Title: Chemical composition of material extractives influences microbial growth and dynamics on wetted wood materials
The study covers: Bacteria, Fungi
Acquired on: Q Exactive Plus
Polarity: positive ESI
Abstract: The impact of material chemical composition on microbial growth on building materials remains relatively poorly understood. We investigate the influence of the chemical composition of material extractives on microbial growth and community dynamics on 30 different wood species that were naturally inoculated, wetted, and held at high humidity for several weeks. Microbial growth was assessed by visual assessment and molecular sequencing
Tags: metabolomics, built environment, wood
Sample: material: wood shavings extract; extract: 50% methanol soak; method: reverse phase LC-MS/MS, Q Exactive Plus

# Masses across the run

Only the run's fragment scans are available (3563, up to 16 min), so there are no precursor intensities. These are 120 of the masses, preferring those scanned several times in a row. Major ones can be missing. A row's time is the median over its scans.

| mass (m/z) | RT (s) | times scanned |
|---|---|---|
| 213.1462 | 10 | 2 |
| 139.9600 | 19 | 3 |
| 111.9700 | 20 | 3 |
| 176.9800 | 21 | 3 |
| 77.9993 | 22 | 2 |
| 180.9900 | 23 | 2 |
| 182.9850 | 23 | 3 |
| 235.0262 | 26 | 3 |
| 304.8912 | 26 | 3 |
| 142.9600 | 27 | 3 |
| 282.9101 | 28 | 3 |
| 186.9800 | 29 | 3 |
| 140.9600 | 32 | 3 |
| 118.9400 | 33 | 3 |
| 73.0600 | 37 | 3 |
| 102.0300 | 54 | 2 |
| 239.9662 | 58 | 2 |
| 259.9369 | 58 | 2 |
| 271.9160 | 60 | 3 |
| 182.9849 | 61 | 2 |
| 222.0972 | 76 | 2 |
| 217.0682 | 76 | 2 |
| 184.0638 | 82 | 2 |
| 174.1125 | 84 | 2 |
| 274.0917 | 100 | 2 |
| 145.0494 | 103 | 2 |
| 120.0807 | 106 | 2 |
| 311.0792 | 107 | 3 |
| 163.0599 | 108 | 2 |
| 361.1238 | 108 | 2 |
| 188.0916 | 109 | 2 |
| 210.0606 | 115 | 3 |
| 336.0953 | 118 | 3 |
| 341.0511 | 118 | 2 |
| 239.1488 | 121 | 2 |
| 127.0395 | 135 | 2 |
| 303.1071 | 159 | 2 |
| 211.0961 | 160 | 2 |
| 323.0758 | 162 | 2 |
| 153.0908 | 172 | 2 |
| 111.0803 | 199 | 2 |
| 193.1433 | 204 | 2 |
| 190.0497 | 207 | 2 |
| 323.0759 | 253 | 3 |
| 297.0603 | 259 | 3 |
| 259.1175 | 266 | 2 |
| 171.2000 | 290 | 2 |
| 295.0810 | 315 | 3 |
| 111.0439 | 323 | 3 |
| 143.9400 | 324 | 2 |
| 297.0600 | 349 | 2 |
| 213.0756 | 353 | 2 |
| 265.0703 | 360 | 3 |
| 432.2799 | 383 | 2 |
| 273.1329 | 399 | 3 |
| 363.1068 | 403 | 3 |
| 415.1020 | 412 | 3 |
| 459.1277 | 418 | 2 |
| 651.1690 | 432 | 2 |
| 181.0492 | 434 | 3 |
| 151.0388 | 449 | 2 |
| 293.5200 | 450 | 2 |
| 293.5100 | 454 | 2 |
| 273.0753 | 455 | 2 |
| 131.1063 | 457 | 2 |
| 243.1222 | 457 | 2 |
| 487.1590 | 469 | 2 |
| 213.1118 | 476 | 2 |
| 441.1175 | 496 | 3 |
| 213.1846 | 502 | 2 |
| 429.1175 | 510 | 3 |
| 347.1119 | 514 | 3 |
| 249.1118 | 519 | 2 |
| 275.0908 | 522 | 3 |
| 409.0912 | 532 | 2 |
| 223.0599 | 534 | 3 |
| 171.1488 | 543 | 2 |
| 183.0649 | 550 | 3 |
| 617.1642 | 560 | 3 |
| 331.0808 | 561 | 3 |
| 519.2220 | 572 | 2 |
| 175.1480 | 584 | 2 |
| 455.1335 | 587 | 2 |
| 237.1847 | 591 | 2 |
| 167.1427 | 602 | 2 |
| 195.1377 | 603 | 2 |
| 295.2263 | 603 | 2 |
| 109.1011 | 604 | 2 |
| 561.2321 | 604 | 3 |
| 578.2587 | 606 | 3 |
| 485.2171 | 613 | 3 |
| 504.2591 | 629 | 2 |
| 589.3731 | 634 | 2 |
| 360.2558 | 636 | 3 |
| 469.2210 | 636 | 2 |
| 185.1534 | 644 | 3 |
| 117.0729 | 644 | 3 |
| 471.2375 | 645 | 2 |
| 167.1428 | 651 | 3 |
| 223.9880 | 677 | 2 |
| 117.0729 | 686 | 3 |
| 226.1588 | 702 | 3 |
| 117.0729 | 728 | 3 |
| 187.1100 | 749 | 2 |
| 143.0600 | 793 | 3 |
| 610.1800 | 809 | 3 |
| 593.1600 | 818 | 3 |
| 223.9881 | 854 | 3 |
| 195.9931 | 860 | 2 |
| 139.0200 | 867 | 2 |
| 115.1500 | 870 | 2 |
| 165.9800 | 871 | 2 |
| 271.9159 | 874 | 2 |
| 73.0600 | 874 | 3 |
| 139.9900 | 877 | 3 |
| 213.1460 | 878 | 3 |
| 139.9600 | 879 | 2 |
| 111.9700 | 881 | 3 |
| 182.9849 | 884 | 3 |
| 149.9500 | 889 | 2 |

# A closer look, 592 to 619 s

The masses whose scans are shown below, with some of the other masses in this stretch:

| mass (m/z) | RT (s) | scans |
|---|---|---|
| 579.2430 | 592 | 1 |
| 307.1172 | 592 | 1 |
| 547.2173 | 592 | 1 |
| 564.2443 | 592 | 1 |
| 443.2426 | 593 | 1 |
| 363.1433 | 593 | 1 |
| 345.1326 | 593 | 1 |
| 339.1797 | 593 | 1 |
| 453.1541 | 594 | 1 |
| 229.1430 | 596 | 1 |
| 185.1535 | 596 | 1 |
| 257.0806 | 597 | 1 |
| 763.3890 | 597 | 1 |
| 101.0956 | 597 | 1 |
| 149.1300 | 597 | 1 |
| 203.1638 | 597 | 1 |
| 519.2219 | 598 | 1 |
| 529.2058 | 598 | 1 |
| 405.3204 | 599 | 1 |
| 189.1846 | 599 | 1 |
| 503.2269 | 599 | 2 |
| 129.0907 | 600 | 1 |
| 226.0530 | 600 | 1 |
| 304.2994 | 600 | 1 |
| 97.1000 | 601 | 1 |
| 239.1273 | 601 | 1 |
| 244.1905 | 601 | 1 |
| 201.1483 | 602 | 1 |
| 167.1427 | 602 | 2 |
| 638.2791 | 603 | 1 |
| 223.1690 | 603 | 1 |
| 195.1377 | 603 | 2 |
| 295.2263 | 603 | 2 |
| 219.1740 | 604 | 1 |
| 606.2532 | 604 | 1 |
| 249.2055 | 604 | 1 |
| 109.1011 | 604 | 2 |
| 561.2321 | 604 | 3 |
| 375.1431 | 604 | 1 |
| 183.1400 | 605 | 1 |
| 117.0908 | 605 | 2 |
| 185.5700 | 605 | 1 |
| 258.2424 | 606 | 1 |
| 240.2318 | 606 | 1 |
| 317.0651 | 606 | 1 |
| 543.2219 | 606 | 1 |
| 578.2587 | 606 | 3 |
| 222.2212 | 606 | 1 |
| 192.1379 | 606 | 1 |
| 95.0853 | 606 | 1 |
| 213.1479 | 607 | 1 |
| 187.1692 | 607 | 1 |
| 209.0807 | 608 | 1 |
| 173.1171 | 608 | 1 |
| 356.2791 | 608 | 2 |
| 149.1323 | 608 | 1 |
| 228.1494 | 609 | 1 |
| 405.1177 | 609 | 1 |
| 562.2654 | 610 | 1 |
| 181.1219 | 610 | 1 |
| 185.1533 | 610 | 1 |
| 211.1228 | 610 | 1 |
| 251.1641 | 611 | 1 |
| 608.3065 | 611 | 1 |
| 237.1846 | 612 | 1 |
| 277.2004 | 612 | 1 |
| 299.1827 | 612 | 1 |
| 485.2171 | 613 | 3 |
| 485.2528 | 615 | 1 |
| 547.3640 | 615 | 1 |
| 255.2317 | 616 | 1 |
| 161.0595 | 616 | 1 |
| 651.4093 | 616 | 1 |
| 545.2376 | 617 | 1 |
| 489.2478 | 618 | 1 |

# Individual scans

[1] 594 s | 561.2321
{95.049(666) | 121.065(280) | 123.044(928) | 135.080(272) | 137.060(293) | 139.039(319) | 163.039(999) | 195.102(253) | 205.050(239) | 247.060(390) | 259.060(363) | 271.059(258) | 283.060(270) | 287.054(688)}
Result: Fragments: 287.054 C15H11O6+, 259.060 C14H11O5+, 247.060 C13H11O5+, 163.039 C9H7O3+, 123.044 C7H7O2+, 95.049 C6H7O+. Ion C29H37O11+, likely [M+H]+ of C29H36O11; structure open.
Ranked candidates for C29H36O11 [M+H]+:
  COC(=O)C(O)C1C(C)(C)C(OC(C)=O)C2(O)C(=O)C1(C)C1CCC3(C)C(c4ccoc4)OC(=O)CC3C13OC23 0.31
  other 0.69

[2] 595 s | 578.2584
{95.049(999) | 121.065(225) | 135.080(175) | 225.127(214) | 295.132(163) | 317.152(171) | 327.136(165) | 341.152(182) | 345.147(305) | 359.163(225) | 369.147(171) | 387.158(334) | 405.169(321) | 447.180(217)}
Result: Elutes with scan 1, and the two masses fit one molecule, C29H36O11, as [M+H]+ there and [M+NH4]+ here. That would make the ion C29H40NO11+.

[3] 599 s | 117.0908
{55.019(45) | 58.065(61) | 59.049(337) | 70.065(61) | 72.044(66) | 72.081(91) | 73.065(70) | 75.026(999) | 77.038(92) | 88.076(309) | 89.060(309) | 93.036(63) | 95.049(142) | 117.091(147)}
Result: Neutral losses: C2H4 to 89.060. Assigned product ions: 89.060 C4H9O2+, 59.049 C3H7O+. Ion formula probably C6H13O2+. Much of the strong signal is not assigned to this ion.

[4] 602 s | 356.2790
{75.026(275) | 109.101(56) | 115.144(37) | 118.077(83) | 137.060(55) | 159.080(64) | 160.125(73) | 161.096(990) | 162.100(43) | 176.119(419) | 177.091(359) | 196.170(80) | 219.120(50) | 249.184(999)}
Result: Fragments: 196.170 C12H22NO+, 177.091 C11H13O2+, 161.096 C11H13O+. Ion formula probably C20H38NO4+.

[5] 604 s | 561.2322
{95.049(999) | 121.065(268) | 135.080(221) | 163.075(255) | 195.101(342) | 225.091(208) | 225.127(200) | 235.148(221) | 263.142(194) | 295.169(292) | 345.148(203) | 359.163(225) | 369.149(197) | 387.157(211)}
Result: Assigned ions: 295.169 C20H23O2+, 195.101 C11H15O3+, 163.075 C10H11O2+, 135.080 C9H11O+, 121.065 C8H9O+, 95.049 C6H7O+. Ion C29H37O11+, likely [M+H]+ of C29H36O11; structure open.
Ranked candidates for C29H36O11 [M+H]+:
  COC(=O)C(O)C1C(C)(C)C(OC(C)=O)C2(O)C(=O)C1(C)C1CCC3(C)C(c4ccoc4)OC(=O)CC3C13OC23 0.15
  other 0.85

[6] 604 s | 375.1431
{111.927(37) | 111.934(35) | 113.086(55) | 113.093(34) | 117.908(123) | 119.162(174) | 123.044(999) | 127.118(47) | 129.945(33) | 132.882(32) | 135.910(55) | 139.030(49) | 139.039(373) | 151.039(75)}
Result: Ion C20H23O7+, likely [M+H]+ of C20H22O7; structure open.
Ranked candidates for C20H22O7 [M+H]+:
  kievitone, CC(C)(O)CCc1c(O)cc(O)c2c1OCC(c1ccc(O)cc1O)C2=O 0.14
  CC(CO)CCc1c(O)cc(O)c2c1OCC(c1ccc(O)cc1O)C2=O 0.05
  Cc1c(O)cc(C(=O)OC2Cc3c(O)cc(O)cc3OC2C(C)C)cc1O 0.04
  other 0.77

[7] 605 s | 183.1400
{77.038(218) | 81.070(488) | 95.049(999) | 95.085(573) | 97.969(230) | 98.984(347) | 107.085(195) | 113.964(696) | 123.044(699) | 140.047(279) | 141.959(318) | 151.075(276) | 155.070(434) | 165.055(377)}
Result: No confident match or formula.

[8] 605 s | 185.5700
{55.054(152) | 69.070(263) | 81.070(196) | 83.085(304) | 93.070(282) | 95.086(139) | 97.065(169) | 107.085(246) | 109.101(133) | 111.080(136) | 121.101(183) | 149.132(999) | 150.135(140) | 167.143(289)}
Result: Not annotated.

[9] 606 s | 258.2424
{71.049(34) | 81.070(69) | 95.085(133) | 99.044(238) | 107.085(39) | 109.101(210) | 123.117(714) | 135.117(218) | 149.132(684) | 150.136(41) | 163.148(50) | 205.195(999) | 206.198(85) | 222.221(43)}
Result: Fragment formulas: 205.195 C15H25+, 123.117 C9H15+. [M+NH4]+ of C15H28O2; best candidate, uncertain: CC(C)(O)C1CCC2(C)CCCC(C)(O)C2C1.
Ranked candidates for C15H28O2 [M+NH4]+:
  CC(C)(O)C1CCC2(C)CCCC(C)(O)C2C1 0.64
  Auberganol, CC1C(O)CCC2(C)CCC(C(C)(C)O)CC12 0.05
  Cyclonerodiol, CC(C)=CCCC(C)(O)C1CCC(C)(O)C1C 0.04
  other 0.27

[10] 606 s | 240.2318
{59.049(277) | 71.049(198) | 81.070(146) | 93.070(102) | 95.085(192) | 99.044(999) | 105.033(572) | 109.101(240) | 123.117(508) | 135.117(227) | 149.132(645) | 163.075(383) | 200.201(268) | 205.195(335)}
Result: Neutral losses: H2O + NH3 to 205.195. Fragment formulas: 205.195 C15H25+, 123.117 C9H15+, 59.049 C3H7O+. Ion formula probably C15H30NO+.

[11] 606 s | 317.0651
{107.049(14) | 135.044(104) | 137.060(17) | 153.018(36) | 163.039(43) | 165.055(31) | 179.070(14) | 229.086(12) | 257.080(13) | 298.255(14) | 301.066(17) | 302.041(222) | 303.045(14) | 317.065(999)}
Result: Peaks explained: 163.039 C9H7O3+, 153.018 C7H5O4+, 135.044 C8H7O2+. Composition C16H13O7+; not identified further.

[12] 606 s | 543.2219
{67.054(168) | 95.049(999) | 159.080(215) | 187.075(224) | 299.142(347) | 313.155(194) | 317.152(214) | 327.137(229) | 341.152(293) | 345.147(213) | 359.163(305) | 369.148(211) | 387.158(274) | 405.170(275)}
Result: Assigned ions: 405.170 C25H25O5+, 359.163 C24H23O3+, 299.142 C22H19O+, 187.075 C12H11O2+, 159.080 C11H11O+, 95.049 C6H7O+. Composition C29H35O10+; not identified further.
Ranked candidates:
  COC(=O)CC1C2(C)CC3(O)C(O)(C4=C5CC(=O)OC(c6ccoc6)C5(C)CCC4C13C)C(OC(C)=O)C2=O as [M+H]+ 0.12
  COC(=O)C(O)C1C(C)(C)C(OC(C)=O)C2(O)C(=O)C1(C)C1CCC3(C)C(c4ccoc4)OC(=O)CC3C13OC23 as [M+H-H2O]+ 0.04
  other 0.84

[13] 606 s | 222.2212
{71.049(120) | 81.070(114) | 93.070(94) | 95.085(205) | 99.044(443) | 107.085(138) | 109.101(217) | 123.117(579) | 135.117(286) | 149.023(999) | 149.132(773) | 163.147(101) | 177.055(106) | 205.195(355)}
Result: Neutral losses: NH3 to 205.195, C3H9N to 163.147. Peaks explained: 205.195 C15H25+, 149.132 C11H17+, 135.117 C10H15+, 123.117 C9H15+, 109.101 C8H13+, 95.085 C7H11+. Ion C15H28N+, likely [M+NH4]+ of C15H24; structure open.

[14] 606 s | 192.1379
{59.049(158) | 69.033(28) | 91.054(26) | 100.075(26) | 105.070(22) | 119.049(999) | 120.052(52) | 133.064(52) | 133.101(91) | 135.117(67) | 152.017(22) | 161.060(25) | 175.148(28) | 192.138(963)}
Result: Fragments: 135.117 C10H15+, 133.101 C10H13+, 133.064 C9H9O+, 119.049 C8H7O+, 59.049 C3H7O+. Composition C12H18NO+; not identified further. Class: Benzene and substituted derivatives.

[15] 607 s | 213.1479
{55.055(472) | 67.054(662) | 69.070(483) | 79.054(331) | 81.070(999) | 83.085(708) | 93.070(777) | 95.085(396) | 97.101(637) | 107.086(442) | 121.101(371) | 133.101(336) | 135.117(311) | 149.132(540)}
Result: Assigned ions: 93.070 C7H9+, 83.085 C6H11+, 81.070 C6H9+, 67.054 C5H7+. Level 2: Dodecanedioic acid | C12H22O4 | [M+H-H2O]+ | O=C(O)CCCCCCCCCCC(=O)O Shorthand FA 12:1;O2. Branching and double-bond position are not determined by this spectrum.

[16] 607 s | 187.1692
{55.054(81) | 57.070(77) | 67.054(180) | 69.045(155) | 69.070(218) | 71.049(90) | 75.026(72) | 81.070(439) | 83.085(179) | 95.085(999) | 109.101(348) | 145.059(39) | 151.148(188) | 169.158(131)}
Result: Neutral losses: H2O to 169.158, 2 H2O to 151.148. Fragments: 109.101 C8H13+, 95.085 C7H11+, 81.070 C6H9+. Ion C11H23O2+, likely [M+H]+ of C11H22O2; structure open.

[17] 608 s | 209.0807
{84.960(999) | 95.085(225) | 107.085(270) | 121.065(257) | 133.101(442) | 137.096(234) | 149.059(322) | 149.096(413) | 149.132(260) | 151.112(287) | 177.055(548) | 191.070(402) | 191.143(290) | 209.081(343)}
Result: Neutral losses: H2O to 191.070, CH4O to 177.055, C2H4O2 to 149.059. Assigned product ions: 191.070 C11H11O3+, 177.055 C10H9O3+, 149.059 C9H9O2+, 107.085 C8H11+. Composition C11H13O4+; not identified further.

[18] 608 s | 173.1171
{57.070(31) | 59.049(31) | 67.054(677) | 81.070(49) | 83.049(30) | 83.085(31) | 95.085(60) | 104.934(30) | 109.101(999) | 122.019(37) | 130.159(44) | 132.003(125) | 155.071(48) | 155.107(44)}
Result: Peaks explained: 109.101 C8H13+, 95.085 C7H11+, 81.070 C6H9+, 67.054 C5H7+. Composition C9H17O3+; not identified further.

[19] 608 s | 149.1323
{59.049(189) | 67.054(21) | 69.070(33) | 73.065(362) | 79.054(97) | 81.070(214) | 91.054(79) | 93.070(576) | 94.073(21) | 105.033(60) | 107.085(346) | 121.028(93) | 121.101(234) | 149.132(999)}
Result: Fragment formulas: 121.101 C9H13+, 107.085 C8H11+, 93.070 C7H9+, 91.054 C7H7+, 81.070 C6H9+, 79.054 C6H7+. Composition C11H17+; not identified further.

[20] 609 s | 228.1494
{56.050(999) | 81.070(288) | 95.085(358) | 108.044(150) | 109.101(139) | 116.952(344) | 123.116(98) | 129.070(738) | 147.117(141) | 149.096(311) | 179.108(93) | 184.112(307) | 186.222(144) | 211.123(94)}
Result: Assigned product ions: 129.070 C10H9+, 56.050 C3H6N+. Composition C14H18N3+; not identified further.

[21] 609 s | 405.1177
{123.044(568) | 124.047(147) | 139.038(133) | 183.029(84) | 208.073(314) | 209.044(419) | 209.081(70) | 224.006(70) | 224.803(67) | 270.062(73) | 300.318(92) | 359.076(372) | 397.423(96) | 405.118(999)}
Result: Neutral losses: C2H6O to 359.076. Fragments: 359.076 C18H15O8+, 209.044 C10H9O5+, 139.038 C7H7O3+, 123.044 C7H7O2+. Ion formula probably C20H21O9+.

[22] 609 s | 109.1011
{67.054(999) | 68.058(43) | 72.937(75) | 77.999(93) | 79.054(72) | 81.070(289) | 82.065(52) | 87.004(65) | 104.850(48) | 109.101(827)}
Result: Assigned product ions: 81.070 C6H9+, 79.054 C6H7+, 67.054 C5H7+. Composition C8H13+; not identified further.

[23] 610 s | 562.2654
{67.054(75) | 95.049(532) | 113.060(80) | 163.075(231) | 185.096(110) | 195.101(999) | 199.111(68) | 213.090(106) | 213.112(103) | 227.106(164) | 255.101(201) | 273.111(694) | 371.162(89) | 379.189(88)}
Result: Fragments with one fitting formula: 67.054 C5H7+. Tentative formulas, best first: C29H40NO10+ 0.46.

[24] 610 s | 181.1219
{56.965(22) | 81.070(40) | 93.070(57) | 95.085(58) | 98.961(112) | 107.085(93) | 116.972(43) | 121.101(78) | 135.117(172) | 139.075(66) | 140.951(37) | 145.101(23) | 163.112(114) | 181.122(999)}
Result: Fragment formulas: 163.112 C11H15O+, 135.117 C10H15+, 107.085 C8H11+. Ion C11H17O2+, likely [M+H]+ of C11H16O2; structure open.
Ranked candidates for C11H16O2 [M+H]+:
  Dihydroactinidiolide, CC1(C)CCCC2(C)OC(=O)C=C12 0.15
  other 0.85

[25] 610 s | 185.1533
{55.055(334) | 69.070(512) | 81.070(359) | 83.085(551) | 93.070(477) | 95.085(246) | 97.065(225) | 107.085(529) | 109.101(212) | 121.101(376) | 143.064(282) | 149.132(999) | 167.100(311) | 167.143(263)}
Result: Neutral losses: H2O to 167.143, 2 H2O to 149.132. Assigned product ions: 149.132 C11H17+, 121.101 C9H13+, 107.085 C8H11+, 93.070 C7H9+, 83.085 C6H11+, 69.070 C5H9+. [M+H]+ of C11H20O2; probably delta-Undecalactone, CCCCCCC1CCCC(=O)O1 or a near isomer.
Ranked candidates:
  delta-Undecalactone, CCCCCCC1CCCC(=O)O1 as [M+H]+ 0.30
  11-hydroxyundecanoic acid, O=C(O)CCCCCCCCCCO as [M+H-H2O]+ 0.06
  CCCCCCC1(C)CCC(=O)O1 as [M+H]+ 0.04
  other 0.60

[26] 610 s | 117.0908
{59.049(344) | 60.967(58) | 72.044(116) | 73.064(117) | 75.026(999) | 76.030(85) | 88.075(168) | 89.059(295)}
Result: Neutral losses: C2H4 to 89.059. Ion formula probably C6H13O2+. This scan alone may not settle the call. Much of the strong signal is not assigned to this ion.

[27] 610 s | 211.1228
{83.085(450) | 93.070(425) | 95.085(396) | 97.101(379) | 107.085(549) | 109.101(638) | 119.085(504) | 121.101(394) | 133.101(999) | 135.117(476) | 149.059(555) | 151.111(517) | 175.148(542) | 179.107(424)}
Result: Ion formula probably C14H15N2+. Another ion of the same compound would help confirm this.

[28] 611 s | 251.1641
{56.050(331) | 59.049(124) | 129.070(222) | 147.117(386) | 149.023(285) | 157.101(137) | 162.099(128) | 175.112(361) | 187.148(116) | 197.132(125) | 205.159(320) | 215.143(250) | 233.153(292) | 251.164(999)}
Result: Neutral losses: H2O to 233.153, 2 H2O to 215.143, CH2O2 to 205.159, 3 H2O to 197.132. Assigned ions: 233.153 C15H21O2+, 205.159 C14H21O+, 175.112 C12H15O+, 147.117 C11H15+. Ion C15H23O3+, likely [M+H]+ of C15H22O3; structure open.

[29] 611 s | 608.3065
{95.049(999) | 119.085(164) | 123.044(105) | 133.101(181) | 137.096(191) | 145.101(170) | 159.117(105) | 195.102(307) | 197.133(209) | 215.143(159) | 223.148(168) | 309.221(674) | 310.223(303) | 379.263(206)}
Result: Fragments with one fitting formula: 159.117 C12H15+, 145.101 C11H13+, 133.101 C10H13+, 119.085 C9H11+. Tentative formulas, best first: C31H46NO11+ 0.59. If right, neutral C31H42O11, [M+NH4]+.

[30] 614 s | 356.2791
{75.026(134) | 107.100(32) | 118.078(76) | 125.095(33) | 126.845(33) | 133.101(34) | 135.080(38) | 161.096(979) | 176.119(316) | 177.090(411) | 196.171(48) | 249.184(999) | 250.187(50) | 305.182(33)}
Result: Ion formula probably C20H38NO4+.

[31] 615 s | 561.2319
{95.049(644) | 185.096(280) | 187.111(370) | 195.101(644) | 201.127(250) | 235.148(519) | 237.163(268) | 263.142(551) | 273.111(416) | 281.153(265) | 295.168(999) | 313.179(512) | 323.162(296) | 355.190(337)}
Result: Fragments: 295.168 C20H23O2+, 263.142 C19H19O+, 195.101 C11H15O3+, 95.049 C6H7O+. Ion formula probably C29H37O11+.

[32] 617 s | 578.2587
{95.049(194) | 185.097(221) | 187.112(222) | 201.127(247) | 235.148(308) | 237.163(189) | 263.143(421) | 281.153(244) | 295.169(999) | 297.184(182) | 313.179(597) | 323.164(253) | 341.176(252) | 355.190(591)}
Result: This mass peaks at the same time as that of scan 1, and the two masses fit one molecule, C29H36O11, as [M+H]+ there and [M+NH4]+ here. The ion is then C29H40NO11+.

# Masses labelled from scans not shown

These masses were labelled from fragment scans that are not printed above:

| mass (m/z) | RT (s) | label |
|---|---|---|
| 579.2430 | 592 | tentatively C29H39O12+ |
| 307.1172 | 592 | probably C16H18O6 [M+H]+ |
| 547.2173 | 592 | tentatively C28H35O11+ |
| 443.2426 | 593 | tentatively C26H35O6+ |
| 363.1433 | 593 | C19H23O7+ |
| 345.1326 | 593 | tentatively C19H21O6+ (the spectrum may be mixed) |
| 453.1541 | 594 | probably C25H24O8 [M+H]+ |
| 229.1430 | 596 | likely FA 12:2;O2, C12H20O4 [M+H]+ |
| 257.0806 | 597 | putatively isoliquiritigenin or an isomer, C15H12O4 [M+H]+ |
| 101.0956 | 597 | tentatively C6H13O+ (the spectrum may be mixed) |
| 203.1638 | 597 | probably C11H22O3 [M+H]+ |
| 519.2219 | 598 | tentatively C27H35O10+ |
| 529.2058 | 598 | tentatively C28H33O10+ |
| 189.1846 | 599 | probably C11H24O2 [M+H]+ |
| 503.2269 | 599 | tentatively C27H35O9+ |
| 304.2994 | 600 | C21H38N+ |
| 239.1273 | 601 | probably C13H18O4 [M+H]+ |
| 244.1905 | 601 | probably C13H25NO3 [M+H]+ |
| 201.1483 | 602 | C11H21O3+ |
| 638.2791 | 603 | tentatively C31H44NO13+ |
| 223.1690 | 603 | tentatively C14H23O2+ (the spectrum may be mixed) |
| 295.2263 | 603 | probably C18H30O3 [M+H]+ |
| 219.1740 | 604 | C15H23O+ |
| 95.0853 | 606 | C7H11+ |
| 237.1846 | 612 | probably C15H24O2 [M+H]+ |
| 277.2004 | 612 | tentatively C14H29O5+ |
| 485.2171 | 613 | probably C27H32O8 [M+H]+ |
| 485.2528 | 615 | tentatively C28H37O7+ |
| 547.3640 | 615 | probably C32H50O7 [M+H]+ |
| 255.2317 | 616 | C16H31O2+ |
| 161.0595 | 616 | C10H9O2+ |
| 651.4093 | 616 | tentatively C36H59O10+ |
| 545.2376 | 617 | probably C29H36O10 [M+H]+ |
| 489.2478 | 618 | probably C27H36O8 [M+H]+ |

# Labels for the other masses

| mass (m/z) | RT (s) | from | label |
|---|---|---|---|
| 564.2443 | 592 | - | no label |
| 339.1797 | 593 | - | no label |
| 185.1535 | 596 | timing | probably [M+H-H2O]+ of the molecule that gives 203.1638 (C11H22O3) |
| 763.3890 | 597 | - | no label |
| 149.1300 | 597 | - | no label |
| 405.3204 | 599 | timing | probably [2M+H]+ of the molecule that gives 203.1638 (C11H22O3) |
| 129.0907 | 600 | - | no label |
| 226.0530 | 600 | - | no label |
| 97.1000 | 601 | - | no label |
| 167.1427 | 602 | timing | probably [M+H-2H2O]+ of the molecule that gives 203.1638 (C11H22O3) |
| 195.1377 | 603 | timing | probably [M+H-2H2O]+ of the molecule that gives 213.1479 (putatively Dodecanedioic acid or an isomer) |
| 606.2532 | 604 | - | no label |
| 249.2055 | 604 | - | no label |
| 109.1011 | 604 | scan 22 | C8H13+ |
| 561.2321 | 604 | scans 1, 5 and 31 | probably C29H36O11 [M+H]+ |
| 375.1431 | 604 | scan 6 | probably C20H22O7 [M+H]+ |
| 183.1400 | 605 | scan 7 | no label |
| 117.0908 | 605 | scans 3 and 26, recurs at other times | tentatively C6H13O2+ (the spectrum may be mixed) (perhaps background, or a peak's tail) |
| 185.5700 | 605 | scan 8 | no label |
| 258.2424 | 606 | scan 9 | tentatively CC(C)(O)C1CCC2(C)CCCC(C)(O)C2C1, C15H28O2 [M+NH4]+ |
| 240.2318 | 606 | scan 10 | tentatively C15H30NO+ |
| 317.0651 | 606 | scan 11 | C16H13O7+ |
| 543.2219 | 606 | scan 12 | C29H35O10+ |
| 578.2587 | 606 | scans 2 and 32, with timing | probably [M+NH4]+ of the molecule that gives 561.2321 (C29H36O11) |
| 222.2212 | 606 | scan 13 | probably C15H24 [M+NH4]+ |
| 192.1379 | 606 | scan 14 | C12H18NO+ |
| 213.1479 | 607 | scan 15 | putatively Dodecanedioic acid or an isomer, C12H22O4 [M+H-H2O]+ |
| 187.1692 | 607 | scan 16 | probably C11H22O2 [M+H]+ |
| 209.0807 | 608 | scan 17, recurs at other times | C11H13O4+ (perhaps background, or a peak's tail) |
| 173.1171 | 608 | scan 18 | C9H17O3+ |
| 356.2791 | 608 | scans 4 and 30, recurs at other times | tentatively C20H38NO4+ (perhaps background, or a peak's tail) |
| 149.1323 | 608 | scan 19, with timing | probably [M+H-2H2O]+ of the molecule that gives 185.1533 (likely delta-Undecalactone or an isomer) |
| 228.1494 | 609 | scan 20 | C14H18N3+ |
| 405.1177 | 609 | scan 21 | tentatively C20H21O9+ |
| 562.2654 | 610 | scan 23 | no label |
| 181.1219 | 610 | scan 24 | probably C11H16O2 [M+H]+ |
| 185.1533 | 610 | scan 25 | likely delta-Undecalactone or an isomer, C11H20O2 [M+H]+ |
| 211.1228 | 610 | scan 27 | tentatively C14H15N2+ |
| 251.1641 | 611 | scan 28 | probably C15H22O3 [M+H]+ |
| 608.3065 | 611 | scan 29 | no label |
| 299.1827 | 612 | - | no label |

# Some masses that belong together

- At 597 s, 4 masses probably come from one molecule, C11H22O3: 203.1638 [M+H]+, 185.1535 [M+H-H2O]+, 167.1427 [M+H-2H2O]+ and 405.3204 [2M+H]+.
- At 604 s, 2 masses probably come from one molecule, C29H36O11: 561.2321 [M+H]+ and 578.2587 [M+NH4]+.
- At 607 s, 2 masses probably come from one molecule, putatively Dodecanedioic acid or an isomer (C12H22O4): 213.1479 [M+H-H2O]+ and 195.1377 [M+H-2H2O]+.
- At 610 s, 2 masses probably come from one molecule, likely delta-Undecalactone or an isomer (C11H20O2): 185.1533 [M+H]+ and 149.1323 [M+H-2H2O]+.